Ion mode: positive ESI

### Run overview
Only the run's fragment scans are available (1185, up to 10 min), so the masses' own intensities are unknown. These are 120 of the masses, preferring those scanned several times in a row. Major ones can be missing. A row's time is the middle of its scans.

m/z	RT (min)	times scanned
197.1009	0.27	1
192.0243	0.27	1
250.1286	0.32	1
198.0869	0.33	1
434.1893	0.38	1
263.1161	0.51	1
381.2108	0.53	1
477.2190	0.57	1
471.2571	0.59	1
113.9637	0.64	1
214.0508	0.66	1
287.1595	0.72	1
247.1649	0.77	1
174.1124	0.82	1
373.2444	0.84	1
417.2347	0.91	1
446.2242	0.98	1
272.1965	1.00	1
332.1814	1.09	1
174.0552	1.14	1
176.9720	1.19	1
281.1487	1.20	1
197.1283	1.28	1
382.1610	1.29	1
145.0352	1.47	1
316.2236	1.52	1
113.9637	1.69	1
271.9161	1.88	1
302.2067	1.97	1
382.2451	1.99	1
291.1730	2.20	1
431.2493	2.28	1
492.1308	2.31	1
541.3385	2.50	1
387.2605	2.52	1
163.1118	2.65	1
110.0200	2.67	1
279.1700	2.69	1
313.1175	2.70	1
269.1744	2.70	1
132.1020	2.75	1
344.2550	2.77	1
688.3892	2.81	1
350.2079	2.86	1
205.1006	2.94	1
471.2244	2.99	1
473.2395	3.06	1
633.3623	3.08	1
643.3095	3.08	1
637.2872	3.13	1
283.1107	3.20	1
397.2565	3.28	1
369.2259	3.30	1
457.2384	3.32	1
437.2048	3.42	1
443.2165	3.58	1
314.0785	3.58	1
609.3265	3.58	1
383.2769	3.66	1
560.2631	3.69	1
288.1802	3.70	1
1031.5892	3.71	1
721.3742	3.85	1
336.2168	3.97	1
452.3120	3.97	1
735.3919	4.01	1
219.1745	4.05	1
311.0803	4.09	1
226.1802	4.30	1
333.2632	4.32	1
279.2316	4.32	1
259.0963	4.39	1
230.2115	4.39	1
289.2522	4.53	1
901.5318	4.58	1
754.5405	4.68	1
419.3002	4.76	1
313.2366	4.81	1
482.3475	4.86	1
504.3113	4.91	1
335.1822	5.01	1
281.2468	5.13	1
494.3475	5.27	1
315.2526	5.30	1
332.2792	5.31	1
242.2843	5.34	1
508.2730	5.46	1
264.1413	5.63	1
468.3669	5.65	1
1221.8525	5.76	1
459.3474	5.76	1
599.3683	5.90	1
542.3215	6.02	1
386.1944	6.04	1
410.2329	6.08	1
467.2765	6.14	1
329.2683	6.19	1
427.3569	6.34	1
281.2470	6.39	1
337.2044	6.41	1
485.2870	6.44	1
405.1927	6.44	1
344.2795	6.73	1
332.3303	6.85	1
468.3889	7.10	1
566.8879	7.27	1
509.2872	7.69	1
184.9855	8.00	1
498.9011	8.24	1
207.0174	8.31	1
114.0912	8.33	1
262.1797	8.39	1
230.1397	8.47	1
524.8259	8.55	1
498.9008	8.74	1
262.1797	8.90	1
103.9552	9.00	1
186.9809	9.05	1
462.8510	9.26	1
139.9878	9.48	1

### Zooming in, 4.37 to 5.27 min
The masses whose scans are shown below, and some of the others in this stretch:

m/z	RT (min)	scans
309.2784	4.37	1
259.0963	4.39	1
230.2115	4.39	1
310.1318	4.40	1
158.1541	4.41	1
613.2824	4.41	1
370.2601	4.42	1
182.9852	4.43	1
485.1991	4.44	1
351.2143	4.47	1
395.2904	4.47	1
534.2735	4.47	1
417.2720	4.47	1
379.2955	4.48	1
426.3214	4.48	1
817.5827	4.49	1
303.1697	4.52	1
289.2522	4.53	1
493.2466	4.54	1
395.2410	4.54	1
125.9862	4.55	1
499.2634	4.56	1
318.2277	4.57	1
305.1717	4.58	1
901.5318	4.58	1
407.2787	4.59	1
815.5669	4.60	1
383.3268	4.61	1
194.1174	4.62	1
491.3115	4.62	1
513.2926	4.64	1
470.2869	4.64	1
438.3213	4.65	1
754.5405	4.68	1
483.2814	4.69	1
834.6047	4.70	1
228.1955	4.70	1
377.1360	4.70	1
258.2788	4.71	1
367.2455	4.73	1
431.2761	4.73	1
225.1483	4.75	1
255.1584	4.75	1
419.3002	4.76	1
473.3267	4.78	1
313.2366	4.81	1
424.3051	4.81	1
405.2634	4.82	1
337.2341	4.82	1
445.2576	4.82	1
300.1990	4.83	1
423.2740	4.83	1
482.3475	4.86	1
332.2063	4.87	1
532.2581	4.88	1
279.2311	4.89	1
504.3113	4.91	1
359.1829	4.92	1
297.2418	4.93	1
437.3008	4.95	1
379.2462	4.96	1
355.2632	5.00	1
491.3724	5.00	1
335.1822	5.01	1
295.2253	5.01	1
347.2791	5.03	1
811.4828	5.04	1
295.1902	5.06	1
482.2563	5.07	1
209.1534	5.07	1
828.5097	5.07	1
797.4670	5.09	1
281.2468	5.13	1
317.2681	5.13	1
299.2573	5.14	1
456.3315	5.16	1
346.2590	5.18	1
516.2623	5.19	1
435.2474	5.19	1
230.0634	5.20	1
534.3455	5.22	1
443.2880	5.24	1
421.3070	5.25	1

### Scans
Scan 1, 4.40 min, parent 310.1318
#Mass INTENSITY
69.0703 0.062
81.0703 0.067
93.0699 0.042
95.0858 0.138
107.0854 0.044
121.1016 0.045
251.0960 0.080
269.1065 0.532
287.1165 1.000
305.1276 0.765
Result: By mass alone: 95.0858 C7H11+, 81.0703 C6H9+, 69.0703 C5H9+.

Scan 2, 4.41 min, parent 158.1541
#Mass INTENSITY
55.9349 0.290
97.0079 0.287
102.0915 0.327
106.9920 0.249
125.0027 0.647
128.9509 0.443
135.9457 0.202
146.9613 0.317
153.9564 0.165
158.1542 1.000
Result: Ion C9H20NO+, likely [M+H]+ of C9H19NO; structure open. Much of the strong signal is not assigned to this ion.

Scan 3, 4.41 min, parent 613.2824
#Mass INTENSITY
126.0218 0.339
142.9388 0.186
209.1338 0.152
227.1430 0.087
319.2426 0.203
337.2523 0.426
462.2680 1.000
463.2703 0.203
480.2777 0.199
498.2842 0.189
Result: Tentatively 3-Sulfocholyltaurine, CC(CCC(=O)NCCS(=O)(=O)O)C1CCC2C3C(O)CC4CC(OS(=O)(=O)O)CCC4(C)C3CC(O)C12C or a related isomer (C26H45NO10S2, [M+NH4]+). Confidence 0.52.
Candidates for C26H45NO10S2 [M+NH4]+, with the chance of each: 3-Sulfocholyltaurine, CC(CCC(=O)NCCS(=O)(=O)O)C1CCC2C3C(O)CC4CC(OS(=O)(=O)O)CCC4(C)C3CC(O)C12C, p=0.28 | CC(CCC(=O)NCCS(=O)(=O)O)C1CCC2C3C(OS(=O)(=O)O)CC4CC(O)CCC4(C)C3CC(O)C12C, p=0.14 | CC(CCC(=O)NCCS(=O)(=O)O)C1CCC2C3C(O)CC4CC(O)CCC4(C)C3CC(OS(=O)(=O)O)C12C (in silico), p=0.03 | something else, p=0.55
Peaks: 126.0218 C2H8NO3S+ | 227.1430 C16H19O+ | 462.2680 C22H40NO9+

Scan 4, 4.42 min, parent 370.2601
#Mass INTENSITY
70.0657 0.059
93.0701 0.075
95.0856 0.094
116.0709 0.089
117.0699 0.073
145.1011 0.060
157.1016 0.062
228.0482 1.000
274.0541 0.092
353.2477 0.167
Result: Tentative composition C20H36NO5+. This scan alone may not settle the call. Much of the strong signal is not assigned to this ion.

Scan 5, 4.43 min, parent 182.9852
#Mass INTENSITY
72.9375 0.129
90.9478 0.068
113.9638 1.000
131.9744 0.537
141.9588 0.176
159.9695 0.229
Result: Reads as inorganic or metal-containing ion. Confidence 0.80.

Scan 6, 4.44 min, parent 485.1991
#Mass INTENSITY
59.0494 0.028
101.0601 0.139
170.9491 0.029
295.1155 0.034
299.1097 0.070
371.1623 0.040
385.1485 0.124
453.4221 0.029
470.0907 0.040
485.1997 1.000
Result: Ion C21H34NaO11+, likely [M+Na]+ of C21H34O11; structure open. Confidence 0.93.
Peaks: 59.0494 C3H7O+ | 101.0601 C5H9O2+ | 295.1155 C13H20NaO6+ | 299.1097 C12H20NaO7+ | 485.1997 C21H34NaO11+ (precursor)

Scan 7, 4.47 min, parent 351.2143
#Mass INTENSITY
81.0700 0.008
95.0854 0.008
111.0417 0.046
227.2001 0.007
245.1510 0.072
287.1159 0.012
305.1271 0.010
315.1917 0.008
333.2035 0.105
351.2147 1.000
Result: Ion C18H32NaO5+, likely [M+Na]+ of C18H32O5; structure open. Confidence 0.83.
Peaks: 81.0700 C6H9+ | 95.0854 C7H11+ | 111.0417 C4H8NaO2+ | 227.2001 C14H27O2+ | 245.1510 C14H22NaO2+ | 333.2035 C18H30NaO4+ | 351.2147 C18H32NaO5+ (precursor)

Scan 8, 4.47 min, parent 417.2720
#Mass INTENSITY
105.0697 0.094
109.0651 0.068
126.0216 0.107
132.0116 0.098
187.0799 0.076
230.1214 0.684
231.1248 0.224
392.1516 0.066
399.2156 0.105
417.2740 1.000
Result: The ion is C22H38N2NaO4+. This ion alone may not settle the call.

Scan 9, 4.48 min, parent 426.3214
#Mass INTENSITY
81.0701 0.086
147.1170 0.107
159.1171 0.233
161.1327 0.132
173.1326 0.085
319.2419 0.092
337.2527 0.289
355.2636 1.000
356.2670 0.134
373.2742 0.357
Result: [M+NH4]+ of C24H40O5, probably Muricholic acid, CC(CCC(=O)O)C1CCC2C3C(O)C(O)C4CC(O)CCC4(C)C3CCC12C. Confidence 0.73.
Candidates for C24H40O5 [M+NH4]+, with the chance of each: Muricholic acid, CC(CCC(=O)O)C1CCC2C3C(O)C(O)C4CC(O)CCC4(C)C3CCC12C, p=0.73 | CC(CCC(=O)O)C1CCC2C3C(O)CC4CC(O)CCC4(C)C3C(O)CC12C, p=0.05 | something else, p=0.22
Peaks: 81.0701 C6H9+ | 147.1170 C11H15+ | 159.1171 C12H15+ | 161.1327 C12H17+ | 173.1326 C13H17+ | 337.2527 C24H33O+ | 355.2636 C24H35O2+ | 373.2742 C24H37O3+

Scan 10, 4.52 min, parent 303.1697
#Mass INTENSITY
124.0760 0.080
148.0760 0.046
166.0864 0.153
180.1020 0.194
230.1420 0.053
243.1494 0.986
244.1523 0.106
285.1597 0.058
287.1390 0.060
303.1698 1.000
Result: Tentatively CCC1=C(C)C(=O)NC1=Cc1[nH]c(C)c(CCC(=O)O)c1C or a related isomer (C17H22N2O3, [M+H]+). Confidence 0.52. Class: Tetrapyrroles and derivatives.
Candidates for C17H22N2O3 [M+H]+, with the chance of each: CCC1=C(C)C(=O)NC1=Cc1[nH]c(C)c(CCC(=O)O)c1C, p=0.29 | CCC1=C(CC)C(=Cc2[nH]cc(CCC(=O)O)c2C)NC1=O, p=0.05 | CCC1=C(C)C(=O)NC1=Cc1cc(C)c(CCCC(=O)O)[nH]1, p=0.04 | something else, p=0.62
Peaks: 124.0760 C7H10NO+ | 148.0760 C9H10NO+ | 166.0864 C9H12NO2+ | 180.1020 C10H14NO2+ | 243.1494 C15H19N2O+ | 285.1597 C17H21N2O2+ | 287.1390 C16H19N2O3+ | 303.1698 C17H23N2O3+ (precursor)

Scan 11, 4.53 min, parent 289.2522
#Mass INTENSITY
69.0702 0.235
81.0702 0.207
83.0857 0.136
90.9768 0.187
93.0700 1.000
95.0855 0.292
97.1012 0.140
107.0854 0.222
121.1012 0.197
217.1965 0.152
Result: The ion is C20H33O+. Confidence 1.00.
Peaks: 69.0702 C5H9+ | 81.0702 C6H9+ | 83.0857 C6H11+ | 93.0700 C7H9+ | 95.0855 C7H11+ | 97.1012 C7H13+ | 107.0854 C8H11+ | 121.1012 C9H13+

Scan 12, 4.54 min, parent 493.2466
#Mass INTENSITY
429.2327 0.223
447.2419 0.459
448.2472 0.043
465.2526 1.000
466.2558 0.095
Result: Neutral losses: CO to 465.2526, CH2O2 to 447.2419, CH2O2 + H2O to 429.2327. Ranked ion formulas (unconfirmed): C23H41O9S+ 0.23.

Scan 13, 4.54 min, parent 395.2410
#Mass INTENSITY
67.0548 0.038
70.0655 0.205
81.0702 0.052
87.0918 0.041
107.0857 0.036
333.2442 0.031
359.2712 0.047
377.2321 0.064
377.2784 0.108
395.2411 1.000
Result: Neutral losses: H2O to 377.2321. By mass alone: 107.0857 C8H11+, 87.0918 C4H11N2+, 81.0702 C6H9+, 70.0655 C4H8N+, 67.0548 C5H7+.

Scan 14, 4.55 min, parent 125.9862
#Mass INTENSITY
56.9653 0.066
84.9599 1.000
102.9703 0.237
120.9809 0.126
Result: Probably not a sample metabolite as such: calcium adduct ion, CaC3H4NO2+. Confidence 0.65.

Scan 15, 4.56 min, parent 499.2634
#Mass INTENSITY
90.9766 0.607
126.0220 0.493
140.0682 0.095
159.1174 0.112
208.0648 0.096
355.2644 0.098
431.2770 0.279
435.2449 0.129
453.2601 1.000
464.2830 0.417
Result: Tentative composition C27H40NaO7+. This scan alone may not settle the call. Much of the strong signal is not assigned to this ion.

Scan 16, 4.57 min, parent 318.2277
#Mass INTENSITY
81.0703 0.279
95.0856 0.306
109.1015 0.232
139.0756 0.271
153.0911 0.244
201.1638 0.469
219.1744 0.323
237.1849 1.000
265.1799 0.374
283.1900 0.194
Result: Ion C16H32NO5+, likely [M+NH4]+ of C16H28O5; structure open. Confidence 0.97.
Peaks: 81.0703 C6H9+ | 95.0856 C7H11+ | 109.1015 C8H13+ | 139.0756 C8H11O2+ | 153.0911 C9H13O2+ | 201.1638 C15H21+ | 219.1744 C15H23O+ | 237.1849 C15H25O2+ | 265.1799 C16H25O3+ | 283.1900 C16H27O4+

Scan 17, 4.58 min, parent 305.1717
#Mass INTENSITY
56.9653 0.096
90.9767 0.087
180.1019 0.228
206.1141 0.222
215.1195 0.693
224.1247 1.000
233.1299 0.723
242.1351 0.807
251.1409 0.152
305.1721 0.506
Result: Neutral losses: 3 H2O to 251.1409.

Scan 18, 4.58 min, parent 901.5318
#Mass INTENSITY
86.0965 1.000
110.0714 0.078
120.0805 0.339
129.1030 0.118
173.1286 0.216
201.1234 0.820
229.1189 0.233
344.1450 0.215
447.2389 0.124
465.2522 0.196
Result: By mass alone: 173.1286 C8H17N2O2+, 129.1030 C6H13N2O+, 120.0805 C8H10N+, 110.0714 C5H8N3+, 86.0965 C5H12N+.

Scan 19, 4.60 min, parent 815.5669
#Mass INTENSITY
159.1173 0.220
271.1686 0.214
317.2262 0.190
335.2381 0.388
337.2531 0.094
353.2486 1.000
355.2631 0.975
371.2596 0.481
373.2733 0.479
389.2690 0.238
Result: By mass alone: 159.1173 C12H15+.

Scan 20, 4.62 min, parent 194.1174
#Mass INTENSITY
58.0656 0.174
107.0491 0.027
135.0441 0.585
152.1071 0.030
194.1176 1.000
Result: [M]+ of C11H16NO2; best candidate, uncertain: (4-carboxyphenyl)methyl-trimethylazanium, C[N+](C)(C)Cc1ccc(C(=O)O)cc1. Confidence 0.58.
Candidates for C11H16NO2 [M]+, with the chance of each: (4-carboxyphenyl)methyl-trimethylazanium, C[N+](C)(C)Cc1ccc(C(=O)O)cc1, p=0.58 | (3-carboxyphenyl)methyl-trimethylazanium, C[N+](C)(C)Cc1cccc(C(=O)O)c1, p=0.06 | something else, p=0.36
Peaks: 58.0656 C3H8N+ | 107.0491 C7H7O+ | 135.0441 C8H7O2+ | 152.1071 C9H14NO+ | 194.1176 C11H16NO2+ (precursor)

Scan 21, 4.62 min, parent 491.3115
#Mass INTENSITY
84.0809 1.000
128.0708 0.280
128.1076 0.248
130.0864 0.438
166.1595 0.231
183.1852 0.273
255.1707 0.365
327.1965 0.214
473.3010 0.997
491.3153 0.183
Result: Tentative composition C27H43N2O6+. Confidence 0.77.
Peaks: 84.0809 C5H10N+ | 128.0708 C6H10NO2+ | 128.1076 C7H14NO+ | 130.0864 C6H12NO2+ | 166.1595 C11H20N+ | 183.1852 C11H23N2+ | 255.1707 C13H23N2O3+ | 327.1965 C21H27O3+ | 473.3010 C27H41N2O5+ | 491.3153 C27H43N2O6+ (precursor)

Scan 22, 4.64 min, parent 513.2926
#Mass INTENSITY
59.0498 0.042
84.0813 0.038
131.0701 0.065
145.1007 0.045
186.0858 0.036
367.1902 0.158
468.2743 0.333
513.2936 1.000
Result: Tentative composition C27H42N2NaO6+. This ion alone may not settle the call. Confidence 0.76.
Peaks: 59.0498 C3H7O+ | 84.0813 C5H10N+ | 131.0701 C6H11O3+ | 145.1007 C11H13+ | 468.2743 C26H39NNaO5+ | 513.2936 C27H42N2NaO6+ (precursor)

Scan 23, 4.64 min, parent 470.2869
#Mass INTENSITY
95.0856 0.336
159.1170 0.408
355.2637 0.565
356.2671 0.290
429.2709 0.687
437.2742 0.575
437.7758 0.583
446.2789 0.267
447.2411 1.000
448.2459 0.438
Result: By mass alone: 159.1170 C12H15+, 95.0856 C7H11+.

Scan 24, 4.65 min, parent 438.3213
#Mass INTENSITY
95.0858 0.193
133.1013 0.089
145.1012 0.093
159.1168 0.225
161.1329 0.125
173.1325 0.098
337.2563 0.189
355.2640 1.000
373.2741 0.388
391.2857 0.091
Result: Tentative composition C25H44NO5+. Confidence 0.59.
Peaks: 95.0858 C7H11+ | 133.1013 C10H13+ | 145.1012 C11H13+ | 159.1168 C12H15+ | 161.1329 C12H17+ | 173.1325 C13H17+ | 355.2640 C24H35O2+ | 373.2741 C24H37O3+ | 391.2857 C24H39O4+

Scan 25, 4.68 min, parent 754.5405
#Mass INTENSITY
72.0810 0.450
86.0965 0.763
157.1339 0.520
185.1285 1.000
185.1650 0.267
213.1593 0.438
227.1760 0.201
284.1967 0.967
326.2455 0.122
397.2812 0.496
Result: Ion C38H72N7O8+, likely [M+H]+ of C38H71N7O8; structure open. Confidence 0.97.
Peaks: 72.0810 C4H10N+ | 86.0965 C5H12N+ | 157.1339 C8H17N2O+ | 185.1285 C9H17N2O2+ | 185.1650 C10H21N2O+ | 213.1593 C11H21N2O2+ | 227.1760 C12H23N2O2+ | 284.1967 C14H26N3O3+

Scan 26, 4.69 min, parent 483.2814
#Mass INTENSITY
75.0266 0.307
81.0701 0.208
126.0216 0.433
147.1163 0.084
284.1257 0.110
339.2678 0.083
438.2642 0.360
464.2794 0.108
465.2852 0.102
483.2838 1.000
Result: Tentative composition C26H40N2NaO5+. This ion alone may not settle the call. Confidence 0.80.
Peaks: 81.0701 C6H9+ | 147.1163 C11H15+ | 284.1257 C15H19NNaO3+ | 483.2838 C26H40N2NaO5+ (precursor)

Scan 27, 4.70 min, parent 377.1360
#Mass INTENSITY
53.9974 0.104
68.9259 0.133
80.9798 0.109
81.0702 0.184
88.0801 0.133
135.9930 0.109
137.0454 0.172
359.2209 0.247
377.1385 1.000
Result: Tentative composition C21H22NaO5+. This scan alone may not settle the call.

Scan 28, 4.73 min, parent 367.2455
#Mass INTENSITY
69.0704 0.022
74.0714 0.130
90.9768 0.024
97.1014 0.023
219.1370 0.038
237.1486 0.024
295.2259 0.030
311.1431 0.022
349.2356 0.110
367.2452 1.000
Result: Neutral losses: H2O to 349.2356. By mass alone: 97.1014 C7H13+, 74.0714 C2H8N3+, 69.0704 C5H9+. Ranked ion formulas (unconfirmed): C17H31N6O3+ 0.22.

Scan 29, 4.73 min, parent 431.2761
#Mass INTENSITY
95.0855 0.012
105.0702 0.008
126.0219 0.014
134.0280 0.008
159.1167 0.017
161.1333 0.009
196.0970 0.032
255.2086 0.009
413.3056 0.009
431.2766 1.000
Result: The ion is C24H40NaO5+. This scan alone may not settle the call.

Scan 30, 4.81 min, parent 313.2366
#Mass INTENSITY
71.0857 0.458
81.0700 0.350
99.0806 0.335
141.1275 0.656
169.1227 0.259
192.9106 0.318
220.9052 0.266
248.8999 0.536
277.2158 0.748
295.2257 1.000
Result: Tentative composition C18H33O4+. Confidence 0.72.
Candidates for C18H32O4 [M+H]+, with the chance of each: CCCCCC(=O)CCCC(=O)CCCCCCCC(=O)O (in silico), p=0.09 | something else, p=0.91
Peaks: 71.0857 C5H11+ | 81.0700 C6H9+ | 99.0806 C6H11O+ | 141.1275 C9H17O+ | 169.1227 C10H17O2+ | 277.2158 C18H29O2+ | 295.2257 C18H31O3+

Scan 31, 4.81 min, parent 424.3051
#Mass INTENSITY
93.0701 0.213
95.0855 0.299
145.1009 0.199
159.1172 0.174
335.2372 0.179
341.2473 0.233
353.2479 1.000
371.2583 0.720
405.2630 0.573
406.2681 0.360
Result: Ion C24H42NO5+, likely [M+NH4]+ of C24H38O5; structure open. Confidence 0.93.
Candidates for C24H38O5 [M+NH4]+, with the chance of each: 3-Dehydrocholic acid, CC(CCC(=O)O)C1CCC2C3C(O)CC4CC(=O)CCC4(C)C3CC(O)C12C, p=0.16 | something else, p=0.84
Peaks: 93.0701 C7H9+ | 95.0855 C7H11+ | 145.1009 C11H13+ | 159.1172 C12H15+ | 335.2372 C24H31O+ | 341.2473 C23H33O2+ | 353.2479 C24H33O2+ | 371.2583 C24H35O3+

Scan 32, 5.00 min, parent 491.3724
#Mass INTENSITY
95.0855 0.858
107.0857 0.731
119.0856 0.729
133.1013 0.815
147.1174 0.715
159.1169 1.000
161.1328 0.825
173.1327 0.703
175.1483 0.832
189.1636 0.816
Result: Ion C30H51O5+, likely [M+H]+ of C30H50O5; structure open. Confidence 0.88. Class: Prenol lipids.
Peaks: 95.0855 C7H11+ | 107.0857 C8H11+ | 119.0856 C9H11+ | 133.1013 C10H13+ | 147.1174 C11H15+ | 159.1169 C12H15+ | 161.1328 C12H17+ | 173.1327 C13H17+ | 175.1483 C13H19+ | 189.1636 C14H21+

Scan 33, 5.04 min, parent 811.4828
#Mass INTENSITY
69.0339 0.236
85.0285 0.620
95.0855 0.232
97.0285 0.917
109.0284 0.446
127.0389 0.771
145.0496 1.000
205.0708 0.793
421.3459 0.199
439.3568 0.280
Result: Ion C43H71O14+, likely [M+H]+ of C43H70O14; structure open. Confidence 0.99.
Peaks: 69.0339 C4H5O+ | 85.0285 C4H5O2+ | 95.0855 C7H11+ | 97.0285 C5H5O2+ | 109.0284 C6H5O2+ | 127.0389 C6H7O3+ | 145.0496 C6H9O4+ | 205.0708 C8H13O6+ | 421.3459 C30H45O+ | 439.3568 C30H47O2+

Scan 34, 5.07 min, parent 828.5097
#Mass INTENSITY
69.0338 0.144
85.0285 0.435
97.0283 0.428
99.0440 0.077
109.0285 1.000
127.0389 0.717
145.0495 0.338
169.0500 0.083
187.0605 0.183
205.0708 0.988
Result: Elutes with scan 33, and the two masses fit one molecule, C43H70O14, as [M+H]+ there and [M+NH4]+ here. The ion is then C43H74NO14+.
Peaks: 69.0338 C4H5O+ | 85.0285 C4H5O2+ | 97.0283 C5H5O2+ | 99.0440 C5H7O2+ | 109.0285 C6H5O2+ | 127.0389 C6H7O3+ | 145.0495 C6H9O4+ | 169.0500 C8H9O4+ | 187.0605 C8H11O5+ | 205.0708 C8H13O6+

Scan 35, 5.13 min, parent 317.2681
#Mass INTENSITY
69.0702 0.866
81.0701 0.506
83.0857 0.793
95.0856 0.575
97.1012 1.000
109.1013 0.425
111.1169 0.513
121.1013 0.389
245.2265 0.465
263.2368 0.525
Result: Ion C18H37O4+, likely [M+H]+ of C18H36O4; structure open. Confidence 0.98. Class: Fatty Acyls.
Peaks: 69.0702 C5H9+ | 81.0701 C6H9+ | 83.0857 C6H11+ | 95.0856 C7H11+ | 97.1012 C7H13+ | 109.1013 C8H13+ | 111.1169 C8H15+ | 121.1013 C9H13+ | 245.2265 C18H29+ | 263.2368 C18H31O+

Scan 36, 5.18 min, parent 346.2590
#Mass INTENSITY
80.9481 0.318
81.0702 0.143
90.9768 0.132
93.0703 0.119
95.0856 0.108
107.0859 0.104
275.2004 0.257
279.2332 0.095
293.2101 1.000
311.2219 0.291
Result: Ion C18H36NO5+, likely [M+NH4]+ of C18H32O5; structure open. Confidence 0.95.
Peaks: 81.0702 C6H9+ | 93.0703 C7H9+ | 95.0856 C7H11+ | 107.0859 C8H11+ | 275.2004 C18H27O2+ | 293.2101 C18H29O3+ | 311.2219 C18H31O4+

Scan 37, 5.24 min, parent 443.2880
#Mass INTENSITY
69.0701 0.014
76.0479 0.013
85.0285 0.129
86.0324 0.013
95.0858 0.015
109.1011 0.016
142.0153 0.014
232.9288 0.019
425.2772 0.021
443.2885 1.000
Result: The ion is C24H40N2NaO4+. This ion alone may not settle the call. Confidence 0.90.
Peaks: 69.0701 C5H9+ | 85.0285 C4H5O2+ | 95.0858 C7H11+ | 109.1011 C8H13+ | 425.2772 C24H38N2NaO3+ | 443.2885 C24H40N2NaO4+ (precursor)

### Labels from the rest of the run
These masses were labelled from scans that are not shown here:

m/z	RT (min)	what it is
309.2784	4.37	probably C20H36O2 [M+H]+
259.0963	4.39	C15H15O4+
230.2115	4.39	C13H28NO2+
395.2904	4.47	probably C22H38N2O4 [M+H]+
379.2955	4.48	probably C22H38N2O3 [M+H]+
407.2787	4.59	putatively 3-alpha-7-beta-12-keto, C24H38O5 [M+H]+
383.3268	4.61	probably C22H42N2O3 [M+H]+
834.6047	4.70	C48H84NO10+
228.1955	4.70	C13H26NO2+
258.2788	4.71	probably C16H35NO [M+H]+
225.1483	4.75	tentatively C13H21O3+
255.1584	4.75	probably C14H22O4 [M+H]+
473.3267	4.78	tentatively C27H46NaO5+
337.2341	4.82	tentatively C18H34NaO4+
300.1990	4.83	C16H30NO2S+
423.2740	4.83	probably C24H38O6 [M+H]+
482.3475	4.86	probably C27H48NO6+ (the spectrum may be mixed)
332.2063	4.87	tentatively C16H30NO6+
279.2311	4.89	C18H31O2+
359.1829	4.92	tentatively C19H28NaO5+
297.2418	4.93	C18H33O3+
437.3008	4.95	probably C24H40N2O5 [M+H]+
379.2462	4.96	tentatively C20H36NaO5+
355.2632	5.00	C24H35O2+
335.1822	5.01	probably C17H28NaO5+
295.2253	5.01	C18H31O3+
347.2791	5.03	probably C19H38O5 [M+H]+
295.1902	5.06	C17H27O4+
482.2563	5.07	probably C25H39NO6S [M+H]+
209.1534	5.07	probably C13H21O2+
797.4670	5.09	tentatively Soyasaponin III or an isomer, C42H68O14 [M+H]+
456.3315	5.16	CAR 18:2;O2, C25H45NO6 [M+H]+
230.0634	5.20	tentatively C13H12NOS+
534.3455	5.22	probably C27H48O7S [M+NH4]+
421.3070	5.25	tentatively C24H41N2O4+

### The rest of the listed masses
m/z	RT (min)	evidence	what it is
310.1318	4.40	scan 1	not assigned
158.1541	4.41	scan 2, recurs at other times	probably C9H19NO [M+H]+ (the spectrum may be mixed) (perhaps background, or a peak's tail)
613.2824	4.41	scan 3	tentatively 3-Sulfocholyltaurine or an isomer, C26H45NO10S2 [M+NH4]+
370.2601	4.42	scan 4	tentatively C20H36NO5+ (the spectrum may be mixed)
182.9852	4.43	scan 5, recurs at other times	probably an inorganic or metal-containing ion (perhaps background, or a peak's tail)
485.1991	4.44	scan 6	probably C21H34O11 [M+Na]+
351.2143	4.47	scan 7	probably C18H32O5 [M+Na]+
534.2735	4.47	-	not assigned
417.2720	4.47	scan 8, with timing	probably [M+Na]+ of the molecule that gives 395.2904 (C22H38N2O4)
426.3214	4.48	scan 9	likely Muricholic acid, C24H40O5 [M+NH4]+
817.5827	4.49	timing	probably [2M+H]+ of the molecule that gives 426.3214 (likely Muricholic acid)
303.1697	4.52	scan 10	tentatively CCC1=C(C)C(=O)NC1=Cc1[nH]c(C)c(CCC(=O)O)c1C or an isomer, C17H22N2O3 [M+H]+
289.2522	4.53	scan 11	C20H33O+
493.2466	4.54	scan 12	not assigned
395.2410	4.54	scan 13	not assigned
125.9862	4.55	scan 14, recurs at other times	probably a calcium adduct ion (perhaps background, or a peak's tail)
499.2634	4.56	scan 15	tentatively C27H40NaO7+ (the spectrum may be mixed)
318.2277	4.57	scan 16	probably C16H28O5 [M+NH4]+
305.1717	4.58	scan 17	not assigned
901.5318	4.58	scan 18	not assigned
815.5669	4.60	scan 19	not assigned
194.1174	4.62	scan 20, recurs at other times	tentatively (4-carboxyphenyl)methyl-trimethylazanium, C11H16NO2 [M]+, usually a lab contaminant (perhaps background, or a peak's tail)
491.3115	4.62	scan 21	tentatively C27H43N2O6+
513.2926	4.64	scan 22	tentatively C27H42N2NaO6+
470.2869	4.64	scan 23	not assigned
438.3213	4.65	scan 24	tentatively C25H44NO5+
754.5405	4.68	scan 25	probably C38H71N7O8 [M+H]+
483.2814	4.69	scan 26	tentatively C26H40N2NaO5+
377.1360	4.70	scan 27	tentatively C21H22NaO5+
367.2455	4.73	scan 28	not assigned
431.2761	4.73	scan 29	probably C24H40NaO5+
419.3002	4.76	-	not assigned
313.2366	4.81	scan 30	tentatively C18H33O4+
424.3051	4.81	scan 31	probably C24H38O5 [M+NH4]+
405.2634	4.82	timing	probably [M+H-H2O]+ of the molecule that gives 423.2740 (C24H38O6)
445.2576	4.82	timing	probably [M+Na]+ of the molecule that gives 423.2740 (C24H38O6)
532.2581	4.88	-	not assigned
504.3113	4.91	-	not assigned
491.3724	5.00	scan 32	probably C30H50O5 [M+H]+
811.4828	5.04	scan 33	probably C43H70O14 [M+H]+
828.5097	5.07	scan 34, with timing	probably [M+NH4]+ of the molecule that gives 811.4828 (C43H70O14)
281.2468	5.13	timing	probably [M+H-2H2O]+ of the molecule that gives 317.2681 (C18H36O4)
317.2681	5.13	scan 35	probably C18H36O4 [M+H]+
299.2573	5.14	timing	probably [M+H-H2O]+ of the molecule that gives 317.2681 (C18H36O4)
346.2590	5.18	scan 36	probably C18H32O5 [M+NH4]+
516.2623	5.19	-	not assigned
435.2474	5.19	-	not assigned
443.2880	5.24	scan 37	probably C24H40N2NaO4+

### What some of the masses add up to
- At 4.47 min, 2 masses probably come from one molecule, C22H38N2O4: 395.2904 [M+H]+ and 417.2720 [M+Na]+.
- At 4.48 min, 2 masses probably come from one molecule, likely Muricholic acid (C24H40O5): 426.3214 [M+NH4]+ and 817.5827 [2M+H]+.
- At 4.83 min, 3 masses probably come from one molecule, C24H38O6: 423.2740 [M+H]+, 445.2576 [M+Na]+ and 405.2634 [M+H-H2O]+.
- At 5.04 min, 2 masses probably come from one molecule, C43H70O14: 811.4828 [M+H]+ and 828.5097 [M+NH4]+.
- At 5.13 min, 3 masses probably come from one molecule, C18H36O4: 317.2681 [M+H]+, 299.2573 [M+H-H2O]+ and 281.2468 [M+H-2H2O]+.